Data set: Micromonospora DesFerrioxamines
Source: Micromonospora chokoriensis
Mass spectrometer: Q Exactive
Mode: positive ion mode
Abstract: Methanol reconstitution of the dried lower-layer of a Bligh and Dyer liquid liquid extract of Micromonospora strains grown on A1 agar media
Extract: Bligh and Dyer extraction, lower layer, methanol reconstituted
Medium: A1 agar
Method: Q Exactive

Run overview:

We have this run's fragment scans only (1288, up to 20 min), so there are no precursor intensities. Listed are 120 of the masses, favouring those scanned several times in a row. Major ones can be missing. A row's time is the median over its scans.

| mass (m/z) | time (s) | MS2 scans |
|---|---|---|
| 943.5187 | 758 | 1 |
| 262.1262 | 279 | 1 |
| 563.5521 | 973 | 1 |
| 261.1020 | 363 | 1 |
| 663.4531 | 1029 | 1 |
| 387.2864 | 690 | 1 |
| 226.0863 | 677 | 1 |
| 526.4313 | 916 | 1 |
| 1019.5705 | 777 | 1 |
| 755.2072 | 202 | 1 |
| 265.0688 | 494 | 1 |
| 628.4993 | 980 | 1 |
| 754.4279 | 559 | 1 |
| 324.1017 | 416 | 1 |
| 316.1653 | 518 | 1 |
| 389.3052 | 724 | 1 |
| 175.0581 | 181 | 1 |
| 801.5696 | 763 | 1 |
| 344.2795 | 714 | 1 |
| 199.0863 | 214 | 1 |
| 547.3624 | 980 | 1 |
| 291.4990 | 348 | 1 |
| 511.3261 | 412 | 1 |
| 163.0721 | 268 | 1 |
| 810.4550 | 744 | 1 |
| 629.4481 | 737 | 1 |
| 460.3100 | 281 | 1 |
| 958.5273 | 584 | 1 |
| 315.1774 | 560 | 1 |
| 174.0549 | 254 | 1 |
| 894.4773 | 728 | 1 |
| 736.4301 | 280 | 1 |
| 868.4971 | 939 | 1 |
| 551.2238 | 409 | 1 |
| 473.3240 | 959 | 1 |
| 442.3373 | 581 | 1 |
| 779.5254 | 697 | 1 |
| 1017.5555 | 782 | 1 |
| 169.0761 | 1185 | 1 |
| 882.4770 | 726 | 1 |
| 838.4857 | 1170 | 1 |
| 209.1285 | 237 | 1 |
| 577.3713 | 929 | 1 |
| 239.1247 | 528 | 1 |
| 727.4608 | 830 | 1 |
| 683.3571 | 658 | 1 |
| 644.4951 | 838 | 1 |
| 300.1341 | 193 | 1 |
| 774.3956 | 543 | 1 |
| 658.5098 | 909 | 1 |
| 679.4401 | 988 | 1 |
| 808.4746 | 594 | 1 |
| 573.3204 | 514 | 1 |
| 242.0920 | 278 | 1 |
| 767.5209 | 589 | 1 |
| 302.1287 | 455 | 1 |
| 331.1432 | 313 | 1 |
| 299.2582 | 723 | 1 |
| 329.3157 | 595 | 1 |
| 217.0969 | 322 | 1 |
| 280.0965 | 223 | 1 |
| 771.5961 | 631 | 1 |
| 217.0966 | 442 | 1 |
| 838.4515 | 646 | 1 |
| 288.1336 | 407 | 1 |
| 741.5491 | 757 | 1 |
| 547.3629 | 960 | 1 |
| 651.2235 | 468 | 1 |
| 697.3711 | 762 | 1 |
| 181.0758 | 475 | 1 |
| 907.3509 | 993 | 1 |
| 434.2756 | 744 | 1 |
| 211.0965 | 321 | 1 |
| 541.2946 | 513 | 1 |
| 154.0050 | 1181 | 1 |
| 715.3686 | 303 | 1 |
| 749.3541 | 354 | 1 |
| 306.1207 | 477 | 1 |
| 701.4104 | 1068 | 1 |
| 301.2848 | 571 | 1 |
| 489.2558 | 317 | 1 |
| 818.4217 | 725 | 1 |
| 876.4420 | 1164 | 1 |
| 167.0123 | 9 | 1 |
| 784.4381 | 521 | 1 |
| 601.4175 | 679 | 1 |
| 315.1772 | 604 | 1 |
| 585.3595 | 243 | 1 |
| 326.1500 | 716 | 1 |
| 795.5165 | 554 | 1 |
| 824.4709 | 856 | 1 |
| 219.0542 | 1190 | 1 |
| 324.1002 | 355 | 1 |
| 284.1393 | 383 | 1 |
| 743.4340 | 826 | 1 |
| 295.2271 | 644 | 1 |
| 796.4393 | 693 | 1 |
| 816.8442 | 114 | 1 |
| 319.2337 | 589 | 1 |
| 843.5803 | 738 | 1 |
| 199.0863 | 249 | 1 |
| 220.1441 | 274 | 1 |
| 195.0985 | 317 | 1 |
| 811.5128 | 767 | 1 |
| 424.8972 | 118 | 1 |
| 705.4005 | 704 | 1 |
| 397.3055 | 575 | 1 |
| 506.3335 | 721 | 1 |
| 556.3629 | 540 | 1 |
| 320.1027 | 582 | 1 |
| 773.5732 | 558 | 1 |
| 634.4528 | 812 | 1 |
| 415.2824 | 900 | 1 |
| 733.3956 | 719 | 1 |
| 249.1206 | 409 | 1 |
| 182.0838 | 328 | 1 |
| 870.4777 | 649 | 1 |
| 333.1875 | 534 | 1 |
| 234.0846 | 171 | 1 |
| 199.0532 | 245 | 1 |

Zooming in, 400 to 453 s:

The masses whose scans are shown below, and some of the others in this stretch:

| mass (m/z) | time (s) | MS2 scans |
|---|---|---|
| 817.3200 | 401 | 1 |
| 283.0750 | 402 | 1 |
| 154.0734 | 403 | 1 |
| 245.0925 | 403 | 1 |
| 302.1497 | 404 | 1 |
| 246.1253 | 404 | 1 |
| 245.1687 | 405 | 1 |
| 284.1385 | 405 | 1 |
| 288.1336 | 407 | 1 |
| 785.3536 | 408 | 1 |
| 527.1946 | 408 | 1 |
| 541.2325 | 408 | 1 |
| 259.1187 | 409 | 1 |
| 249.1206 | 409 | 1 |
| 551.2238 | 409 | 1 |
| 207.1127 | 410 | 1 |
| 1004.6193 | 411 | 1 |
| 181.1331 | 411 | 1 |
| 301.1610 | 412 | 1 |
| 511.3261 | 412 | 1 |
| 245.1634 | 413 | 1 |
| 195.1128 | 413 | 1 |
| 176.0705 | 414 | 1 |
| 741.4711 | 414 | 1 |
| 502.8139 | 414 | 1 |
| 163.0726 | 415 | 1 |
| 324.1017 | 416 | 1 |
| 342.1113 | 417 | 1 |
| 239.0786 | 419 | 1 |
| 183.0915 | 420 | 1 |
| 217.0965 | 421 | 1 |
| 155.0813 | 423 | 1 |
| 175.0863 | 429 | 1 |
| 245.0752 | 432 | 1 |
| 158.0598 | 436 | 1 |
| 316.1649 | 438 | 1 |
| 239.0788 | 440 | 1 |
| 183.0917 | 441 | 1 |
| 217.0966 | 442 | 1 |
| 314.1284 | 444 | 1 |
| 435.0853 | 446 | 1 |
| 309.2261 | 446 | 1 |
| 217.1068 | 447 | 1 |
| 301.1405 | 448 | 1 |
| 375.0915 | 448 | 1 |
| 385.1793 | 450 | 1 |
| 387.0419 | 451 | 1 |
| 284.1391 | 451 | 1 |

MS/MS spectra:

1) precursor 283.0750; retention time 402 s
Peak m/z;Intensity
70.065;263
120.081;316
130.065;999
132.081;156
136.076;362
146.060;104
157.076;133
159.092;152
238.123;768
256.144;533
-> By mass alone: 159.092 C10H11N2+, 157.076 C10H9N2+, 136.076 C8H10NO+, 132.081 C9H10N+, 130.065 C9H8N+, 120.081 C8H10N+, 70.065 C4H8N+.

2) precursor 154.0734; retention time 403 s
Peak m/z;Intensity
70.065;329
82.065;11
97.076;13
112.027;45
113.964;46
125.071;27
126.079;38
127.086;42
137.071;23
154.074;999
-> Neutral losses: CO to 126.079, C3H6 to 112.027. By mass alone: 137.071 C7H9N2O+.

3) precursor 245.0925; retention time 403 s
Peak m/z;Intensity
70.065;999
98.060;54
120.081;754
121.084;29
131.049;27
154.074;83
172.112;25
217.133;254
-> Best ion formula, uncertain: C13H13N2O3+.
Peak assignments: 120.081 C8H10N+; 98.060 C5H8NO+; 70.065 C4H8N+

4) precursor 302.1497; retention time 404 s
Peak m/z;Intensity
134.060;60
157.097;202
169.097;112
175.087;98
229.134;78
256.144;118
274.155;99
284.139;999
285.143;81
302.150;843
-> Tentatively CC(C)C1NC(=O)C2CC3(O)c4ccccc4NC3N2C1=O or a related isomer (C16H19N3O3, [M+H]+).
Peak assignments: 302.150 C16H20N3O3+ precursor; 284.139 C16H18N3O2+; 274.155 C15H20N3O2+; 256.144 C15H18N3O+; 229.134 C14H17N2O+; 175.087 C10H11N2O+; 169.097 C8H13N2O2+; 157.097 C7H13N2O2+; 134.060 C8H8NO+
Ranked candidates for C16H19N3O3 [M+H]+: CC(C)C1NC(=O)C2CC3(O)c4ccccc4NC3N2C1=O 0.46; none of these 0.54

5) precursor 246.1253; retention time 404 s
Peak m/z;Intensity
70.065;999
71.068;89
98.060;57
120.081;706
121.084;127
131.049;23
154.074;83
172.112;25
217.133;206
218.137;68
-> By mass alone: 120.081 C8H10N+, 70.065 C4H8N+.

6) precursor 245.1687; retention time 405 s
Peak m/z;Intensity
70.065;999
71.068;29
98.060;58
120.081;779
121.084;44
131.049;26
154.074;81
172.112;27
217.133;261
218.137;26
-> By mass alone: 70.065 C4H8N+.

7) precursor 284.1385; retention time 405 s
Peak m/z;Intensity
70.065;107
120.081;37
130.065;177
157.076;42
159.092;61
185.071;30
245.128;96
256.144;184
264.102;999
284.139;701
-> Elutes with scan 4, and the two masses fit one molecule, C16H19N3O3, as [M+H]+ there and [M+H-H2O]+ here. So this ion is probably C16H18N3O2+.

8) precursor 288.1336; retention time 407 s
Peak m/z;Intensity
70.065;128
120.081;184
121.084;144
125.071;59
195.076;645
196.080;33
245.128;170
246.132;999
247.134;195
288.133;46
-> Neutral losses: HNCO to 245.128. By mass alone: 120.081 C8H10N+, 70.065 C4H8N+.

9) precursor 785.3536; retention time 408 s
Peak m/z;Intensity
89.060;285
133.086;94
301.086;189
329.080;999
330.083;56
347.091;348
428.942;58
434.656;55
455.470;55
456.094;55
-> By mass alone: 133.086 C6H13O3+, 89.060 C4H9O2+.

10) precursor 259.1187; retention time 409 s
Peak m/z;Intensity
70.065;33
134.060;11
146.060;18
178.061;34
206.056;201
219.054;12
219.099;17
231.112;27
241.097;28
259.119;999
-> By mass alone: 70.065 C4H8N+.

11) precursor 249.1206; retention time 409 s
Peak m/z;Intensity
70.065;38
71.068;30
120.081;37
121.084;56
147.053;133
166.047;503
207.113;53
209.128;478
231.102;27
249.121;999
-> Likely formula C11H18N2O3 ([M+Na]+, ion C11H18N2NaO3+).
Peak assignments: 249.121 C11H18N2NaO3+ precursor; 209.128 C11H17N2O2+; 207.113 C11H15N2O2+; 166.047 C6H9NNaO3+; 147.053 C6H8N2NaO+; 120.081 C8H10N+; 70.065 C4H8N+

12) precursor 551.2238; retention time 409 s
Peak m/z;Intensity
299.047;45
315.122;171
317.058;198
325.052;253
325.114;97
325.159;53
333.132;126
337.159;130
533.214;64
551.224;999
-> Neutral losses: H2O to 533.214. Ranked ion formulas (unconfirmed): C33H29F2N4O2+, score 0.23.

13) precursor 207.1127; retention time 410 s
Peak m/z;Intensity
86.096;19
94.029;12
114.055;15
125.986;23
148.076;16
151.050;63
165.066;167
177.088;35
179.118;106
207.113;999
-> The ion is C11H15N2O2+.
Peak assignments: 207.113 C11H15N2O2+ precursor; 179.118 C10H15N2O+; 165.066 C8H9N2O2+; 151.050 C7H7N2O2+; 148.076 C9H10NO+; 114.055 C5H8NO2+; 94.029 C5H4NO+; 86.096 C5H12N+

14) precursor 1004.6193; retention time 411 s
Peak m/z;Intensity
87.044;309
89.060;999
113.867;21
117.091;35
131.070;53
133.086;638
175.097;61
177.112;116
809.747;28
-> [M+NH4]+ of C44H90O23, probably OCCOCCOCCOCCOCCOCCOCCOCCOCCOCCOCCOCCOCCOCCOCCOCCOCCOCCOCCOCCOCCOCCO.
Peak assignments: 177.112 C8H17O4+; 175.097 C8H15O4+; 133.086 C6H13O3+; 131.070 C6H11O3+; 89.060 C4H9O2+; 87.044 C4H7O2+
Ranked candidates for C44H90O23 [M+NH4]+: OCCOCCOCCOCCOCCOCCOCCOCCOCCOCCOCCOCCOCCOCCOCCOCCOCCOCCOCCOCCOCCOCCO 0.75; none of these 0.25

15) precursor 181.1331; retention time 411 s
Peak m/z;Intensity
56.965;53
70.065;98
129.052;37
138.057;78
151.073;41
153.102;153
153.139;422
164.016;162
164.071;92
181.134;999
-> Likely formula C10H16N2O ([M+H]+, ion C10H17N2O+).
Peak assignments: 181.134 C10H17N2O+ precursor; 153.139 C9H17N2+; 153.102 C8H13N2O+; 70.065 C4H8N+

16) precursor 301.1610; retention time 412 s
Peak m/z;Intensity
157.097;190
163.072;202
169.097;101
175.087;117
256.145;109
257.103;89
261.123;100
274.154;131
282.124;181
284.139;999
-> Unknown.

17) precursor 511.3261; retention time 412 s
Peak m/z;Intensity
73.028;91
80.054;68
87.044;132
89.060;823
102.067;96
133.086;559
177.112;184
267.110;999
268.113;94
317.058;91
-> By mass alone: 89.060 C4H9O2+, 87.044 C4H7O2+, 73.028 C3H5O2+.

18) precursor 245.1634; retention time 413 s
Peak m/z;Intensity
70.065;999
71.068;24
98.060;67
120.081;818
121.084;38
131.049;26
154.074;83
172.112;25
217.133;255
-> Likely formula C15H20N2O ([M+H]+, ion C15H21N2O+).
Peak assignments: 217.133 C13H17N2O+; 120.081 C8H10N+; 98.060 C5H8NO+; 70.065 C4H8N+

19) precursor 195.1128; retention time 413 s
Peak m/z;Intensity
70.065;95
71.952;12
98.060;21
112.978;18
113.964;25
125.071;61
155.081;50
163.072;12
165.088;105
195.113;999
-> Best ion formula, uncertain: C10H15N2O2+. This spectrum alone may not be enough to confirm it.
Peak assignments: 195.113 C10H15N2O2+ precursor; 155.081 C7H11N2O2+; 125.071 C6H9N2O+; 98.060 C5H8NO+; 70.065 C4H8N+
Ranked candidates for C10H14N2O2 [M+H]+: O=C1C2CCCN2C(=O)C2CCCN12 0.20; C=CCC1NC(=O)C2CCCN2C1=O 0.11; C=CCN1CC(=O)N2CCCC2C1=O 0.05; none of these 0.64

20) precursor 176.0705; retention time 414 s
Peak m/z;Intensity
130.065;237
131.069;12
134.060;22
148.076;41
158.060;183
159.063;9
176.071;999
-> Likely formula C10H9NO2 ([M+H]+, ion C10H10NO2+).
Peak assignments: 176.071 C10H10NO2+ precursor; 158.060 C10H8NO+; 148.076 C9H10NO+; 134.060 C8H8NO+; 130.065 C9H8N+

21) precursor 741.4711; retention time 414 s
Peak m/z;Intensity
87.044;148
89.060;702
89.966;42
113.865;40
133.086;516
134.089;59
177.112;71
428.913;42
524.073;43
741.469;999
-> By mass alone: 89.060 C4H9O2+, 87.044 C4H7O2+.

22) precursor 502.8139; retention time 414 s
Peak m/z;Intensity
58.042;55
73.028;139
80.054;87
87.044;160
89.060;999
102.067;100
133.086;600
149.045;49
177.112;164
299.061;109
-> By mass alone: 89.060 C4H9O2+, 87.044 C4H7O2+, 73.028 C3H5O2+.

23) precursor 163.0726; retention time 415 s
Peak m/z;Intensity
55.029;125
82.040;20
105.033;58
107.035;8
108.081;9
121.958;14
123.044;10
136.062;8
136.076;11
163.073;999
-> By mass alone: 82.040 C3H4N3+, 55.029 C2H3N2+.

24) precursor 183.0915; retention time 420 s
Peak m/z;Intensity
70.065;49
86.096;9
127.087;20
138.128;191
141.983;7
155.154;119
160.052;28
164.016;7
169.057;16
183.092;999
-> Unknown.

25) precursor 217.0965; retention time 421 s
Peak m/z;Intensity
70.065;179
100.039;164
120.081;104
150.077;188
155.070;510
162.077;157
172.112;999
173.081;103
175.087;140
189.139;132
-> Neutral losses: C2H2O to 175.087. By mass alone: 150.077 C6H8N5+, 120.081 C8H10N+, 100.039 C4H6NO2+, 70.065 C4H8N+.

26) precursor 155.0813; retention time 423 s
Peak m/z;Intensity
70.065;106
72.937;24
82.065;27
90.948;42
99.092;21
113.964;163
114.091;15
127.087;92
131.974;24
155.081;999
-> The ion is C7H11N2O2+.

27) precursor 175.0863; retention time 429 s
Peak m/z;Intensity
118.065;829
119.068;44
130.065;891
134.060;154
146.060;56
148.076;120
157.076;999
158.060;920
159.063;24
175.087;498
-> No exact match. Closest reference: 1H-indole-3-carboxamide, NC(=O)c1c[nH]c2ccccc12 ([M+H]+ 161.0709), shifted by +14.0157 (+CH2). Likely C10H10N2O, observed as [M+H]+. Suggests one more CH2 (methylated form or homolog). The formula is firmer than the structure.
Peak assignments: 175.087 C10H11N2O+ precursor; 158.060 C10H8NO+; 157.076 C10H9N2+; 148.076 C9H10NO+; 146.060 C9H8NO+; 134.060 C8H8NO+; 130.065 C9H8N+; 118.065 C8H8N+

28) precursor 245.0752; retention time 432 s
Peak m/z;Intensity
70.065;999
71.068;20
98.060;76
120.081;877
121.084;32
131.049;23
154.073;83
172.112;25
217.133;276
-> By mass alone: 120.081 C8H10N+, 70.065 C4H8N+. Ranked ion formulas (unconfirmed): C13H13N2OS+, score 0.18.

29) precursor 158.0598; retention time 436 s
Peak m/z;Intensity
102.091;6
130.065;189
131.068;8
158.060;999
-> The ion is C10H8NO+.
Peak assignments: 158.060 C10H8NO+ precursor; 130.065 C9H8N+
Ranked candidates for C10H9NO2 [M+H-H2O]+: Indole-3-acetic acid, O=C(O)Cc1c[nH]c2ccccc12 0.26; 1H-indol-3-ylmethyl formate, O=COCc1c[nH]c2ccccc12 0.03; none of these 0.71

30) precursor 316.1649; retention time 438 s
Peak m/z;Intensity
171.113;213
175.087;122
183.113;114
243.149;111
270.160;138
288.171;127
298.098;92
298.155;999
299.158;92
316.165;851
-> Level 2: C17H21N3O3 | [M+H]+ | CC(C)CC1NC(=O)C2CC3(O)c4ccccc4NC3N2C1=O Regioisomers cannot be ruled out by MS2.
Peak assignments: 316.165 C17H22N3O3+ precursor; 298.155 C17H20N3O2+; 288.171 C16H22N3O2+; 270.160 C16H20N3O+; 243.149 C15H19N2O+; 183.113 C9H15N2O2+; 175.087 C10H11N2O+; 171.113 C8H15N2O2+

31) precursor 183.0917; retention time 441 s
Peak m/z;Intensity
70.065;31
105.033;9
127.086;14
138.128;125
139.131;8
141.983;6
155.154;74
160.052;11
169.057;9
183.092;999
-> Unassigned.

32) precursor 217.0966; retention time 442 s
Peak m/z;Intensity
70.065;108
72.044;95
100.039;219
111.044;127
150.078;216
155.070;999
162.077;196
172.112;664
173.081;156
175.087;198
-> Neutral losses: C2H2O to 175.087. By mass alone: 100.039 C4H6NO2+, 72.044 C3H6NO+, 70.065 C4H8N+.

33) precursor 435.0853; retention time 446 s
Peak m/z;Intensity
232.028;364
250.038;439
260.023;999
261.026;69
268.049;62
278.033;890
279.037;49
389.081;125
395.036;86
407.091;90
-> Neutral losses: CH2O2 to 389.081. Ranked ion formulas (unconfirmed): C19H19N2O8S+, score 0.78. The first would be C19H18N2O8S as [M+H]+. Assuming C19H19N2O8S+: assigned product ions: 407.091 C18H19N2O7S+, 389.081 C18H17N2O6S+, 278.033 C9H12NO7S+, 260.023 C9H10NO6S+, 250.038 C8H12NO6S+, 232.028 C8H10NO5S+.

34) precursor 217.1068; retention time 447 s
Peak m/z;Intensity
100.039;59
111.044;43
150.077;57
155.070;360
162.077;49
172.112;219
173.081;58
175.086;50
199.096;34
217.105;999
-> By mass alone: 111.044 C6H7O2+.

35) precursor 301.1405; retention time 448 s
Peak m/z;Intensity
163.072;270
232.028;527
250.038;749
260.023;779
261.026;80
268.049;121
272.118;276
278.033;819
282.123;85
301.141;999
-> Best ion formula, uncertain: C16H22NaO4+. A better scan would help confirm this. Some main peaks are unassigned, so the spectrum may be mixed.

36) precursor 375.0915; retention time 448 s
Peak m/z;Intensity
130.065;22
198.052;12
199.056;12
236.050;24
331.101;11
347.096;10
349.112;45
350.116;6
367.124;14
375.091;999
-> Neutral losses: CO to 347.096, CO2 to 331.101. By mass alone: 130.065 C9H8N+.

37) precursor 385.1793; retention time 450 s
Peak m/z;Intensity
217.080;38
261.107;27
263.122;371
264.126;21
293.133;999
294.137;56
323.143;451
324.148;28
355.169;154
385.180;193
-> Tentatively COCN(CO)c1nc(N(CO)COC)nc(N(COC)COC)n1 (C13H26N6O6, [M+Na]+).
Peak assignments: 385.180 C13H26N6NaO6+ precursor; 355.169 C12H24N6NaO5+; 323.143 C11H20N6NaO4+; 293.133 C10H18N6NaO3+
Ranked candidates for C13H26N6O6 [M+Na]+: COCN(CO)c1nc(N(CO)COC)nc(N(COC)COC)n1 0.51; COCN(COC)c1nc(N(CO)CO)nc(N(COC)COC)n1 0.10; none of these 0.39

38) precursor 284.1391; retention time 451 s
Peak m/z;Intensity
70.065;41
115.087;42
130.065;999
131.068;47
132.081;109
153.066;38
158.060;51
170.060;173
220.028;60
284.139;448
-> C16H17N3O2, seen as [M+H]+. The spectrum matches cyclo(L-Trp-L-Pro), O=C1NC(Cc2c[nH]c3ccccc23)C(=O)N2CCCC12 (MSI level 2). Isomers are not excluded.
Peak assignments: 284.139 C16H18N3O2+ precursor; 170.060 C11H8NO+; 153.066 C7H9N2O2+; 132.081 C9H10N+; 130.065 C9H8N+ indolylmethyl (quinolinium); 115.087 C5H11N2O+

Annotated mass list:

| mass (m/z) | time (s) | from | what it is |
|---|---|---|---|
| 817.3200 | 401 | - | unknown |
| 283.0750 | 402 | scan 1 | unknown |
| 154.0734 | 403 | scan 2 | unknown |
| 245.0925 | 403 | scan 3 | tentatively C13H13N2O3+ |
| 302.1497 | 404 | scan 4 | tentatively CC(C)C1NC(=O)C2CC3(O)c4ccccc4NC3N2C1=O or an isomer, C16H19N3O3 [M+H]+ |
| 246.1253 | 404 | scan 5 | unknown |
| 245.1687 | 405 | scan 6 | unknown |
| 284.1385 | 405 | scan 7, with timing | probably [M+H-H2O]+ of the molecule that gives 302.1497 (tentatively CC(C)C1NC(=O)C2CC3(O)c4ccccc4NC3N2C1=O or an isomer) |
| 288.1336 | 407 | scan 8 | unknown |
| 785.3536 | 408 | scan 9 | unknown |
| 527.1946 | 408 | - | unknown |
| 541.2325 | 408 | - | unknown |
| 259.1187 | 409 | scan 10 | unknown |
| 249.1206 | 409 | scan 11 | probably C11H18N2O3 [M+Na]+ |
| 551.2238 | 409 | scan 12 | unknown |
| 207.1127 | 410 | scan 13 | C11H15N2O2+ |
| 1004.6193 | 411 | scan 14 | likely OCCOCCOCCOCCOCCOCCOCCOCCOCCOCCOCCOCCOCCOCCOCCOCCOCCOCCOCCOCCOCCOCCO, C44H90O23 [M+NH4]+, usually a lab contaminant |
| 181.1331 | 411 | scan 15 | probably C10H16N2O [M+H]+ |
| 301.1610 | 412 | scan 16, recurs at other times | unknown (perhaps background, or a peak's tail) |
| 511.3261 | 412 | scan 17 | unknown |
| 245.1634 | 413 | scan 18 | probably C15H20N2O [M+H]+ |
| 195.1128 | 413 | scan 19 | tentatively C10H15N2O2+ |
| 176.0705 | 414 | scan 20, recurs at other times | probably C10H9NO2 [M+H]+ (perhaps background, or a peak's tail) |
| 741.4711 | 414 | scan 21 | unknown |
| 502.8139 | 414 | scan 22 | unknown |
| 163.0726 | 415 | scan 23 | unknown |
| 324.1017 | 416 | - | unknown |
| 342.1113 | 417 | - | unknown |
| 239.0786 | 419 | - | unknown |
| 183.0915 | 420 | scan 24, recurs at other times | unknown (perhaps background, or a peak's tail) |
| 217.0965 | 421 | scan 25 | unknown |
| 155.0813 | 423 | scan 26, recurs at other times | probably C7H11N2O2+ (perhaps background, or a peak's tail) |
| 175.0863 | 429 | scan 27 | probably C10H10N2O [M+H]+ |
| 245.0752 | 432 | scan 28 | unknown |
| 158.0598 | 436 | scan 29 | C10H8NO+ |
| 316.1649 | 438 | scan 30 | putatively CC(C)CC1NC(=O)C2CC3(O)c4ccccc4NC3N2C1=O or an isomer, C17H21N3O3 [M+H]+ |
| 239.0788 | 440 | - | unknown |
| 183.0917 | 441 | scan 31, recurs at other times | unknown (perhaps background, or a peak's tail) |
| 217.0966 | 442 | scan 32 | unknown |
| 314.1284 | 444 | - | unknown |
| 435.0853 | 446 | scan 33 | unknown |
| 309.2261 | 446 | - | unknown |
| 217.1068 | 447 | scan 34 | unknown |
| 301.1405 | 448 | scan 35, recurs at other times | tentatively C16H22NaO4+ (the spectrum may be mixed) (perhaps background, or a peak's tail) |
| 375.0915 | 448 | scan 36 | unknown |
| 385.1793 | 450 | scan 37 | tentatively COCN(CO)c1nc(N(CO)COC)nc(N(COC)COC)n1, C13H26N6O6 [M+Na]+, usually a lab contaminant |
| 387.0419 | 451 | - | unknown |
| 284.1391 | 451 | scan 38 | putatively cyclo(L-Trp-L-Pro), C16H17N3O2 [M+H]+ |

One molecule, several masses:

- At 404 s, 2 masses probably come from one molecule, tentatively CC(C)C1NC(=O)C2CC3(O)c4ccccc4NC3N2C1=O or an isomer (C16H19N3O3): 302.1497 [M+H]+ and 284.1385 [M+H-H2O]+.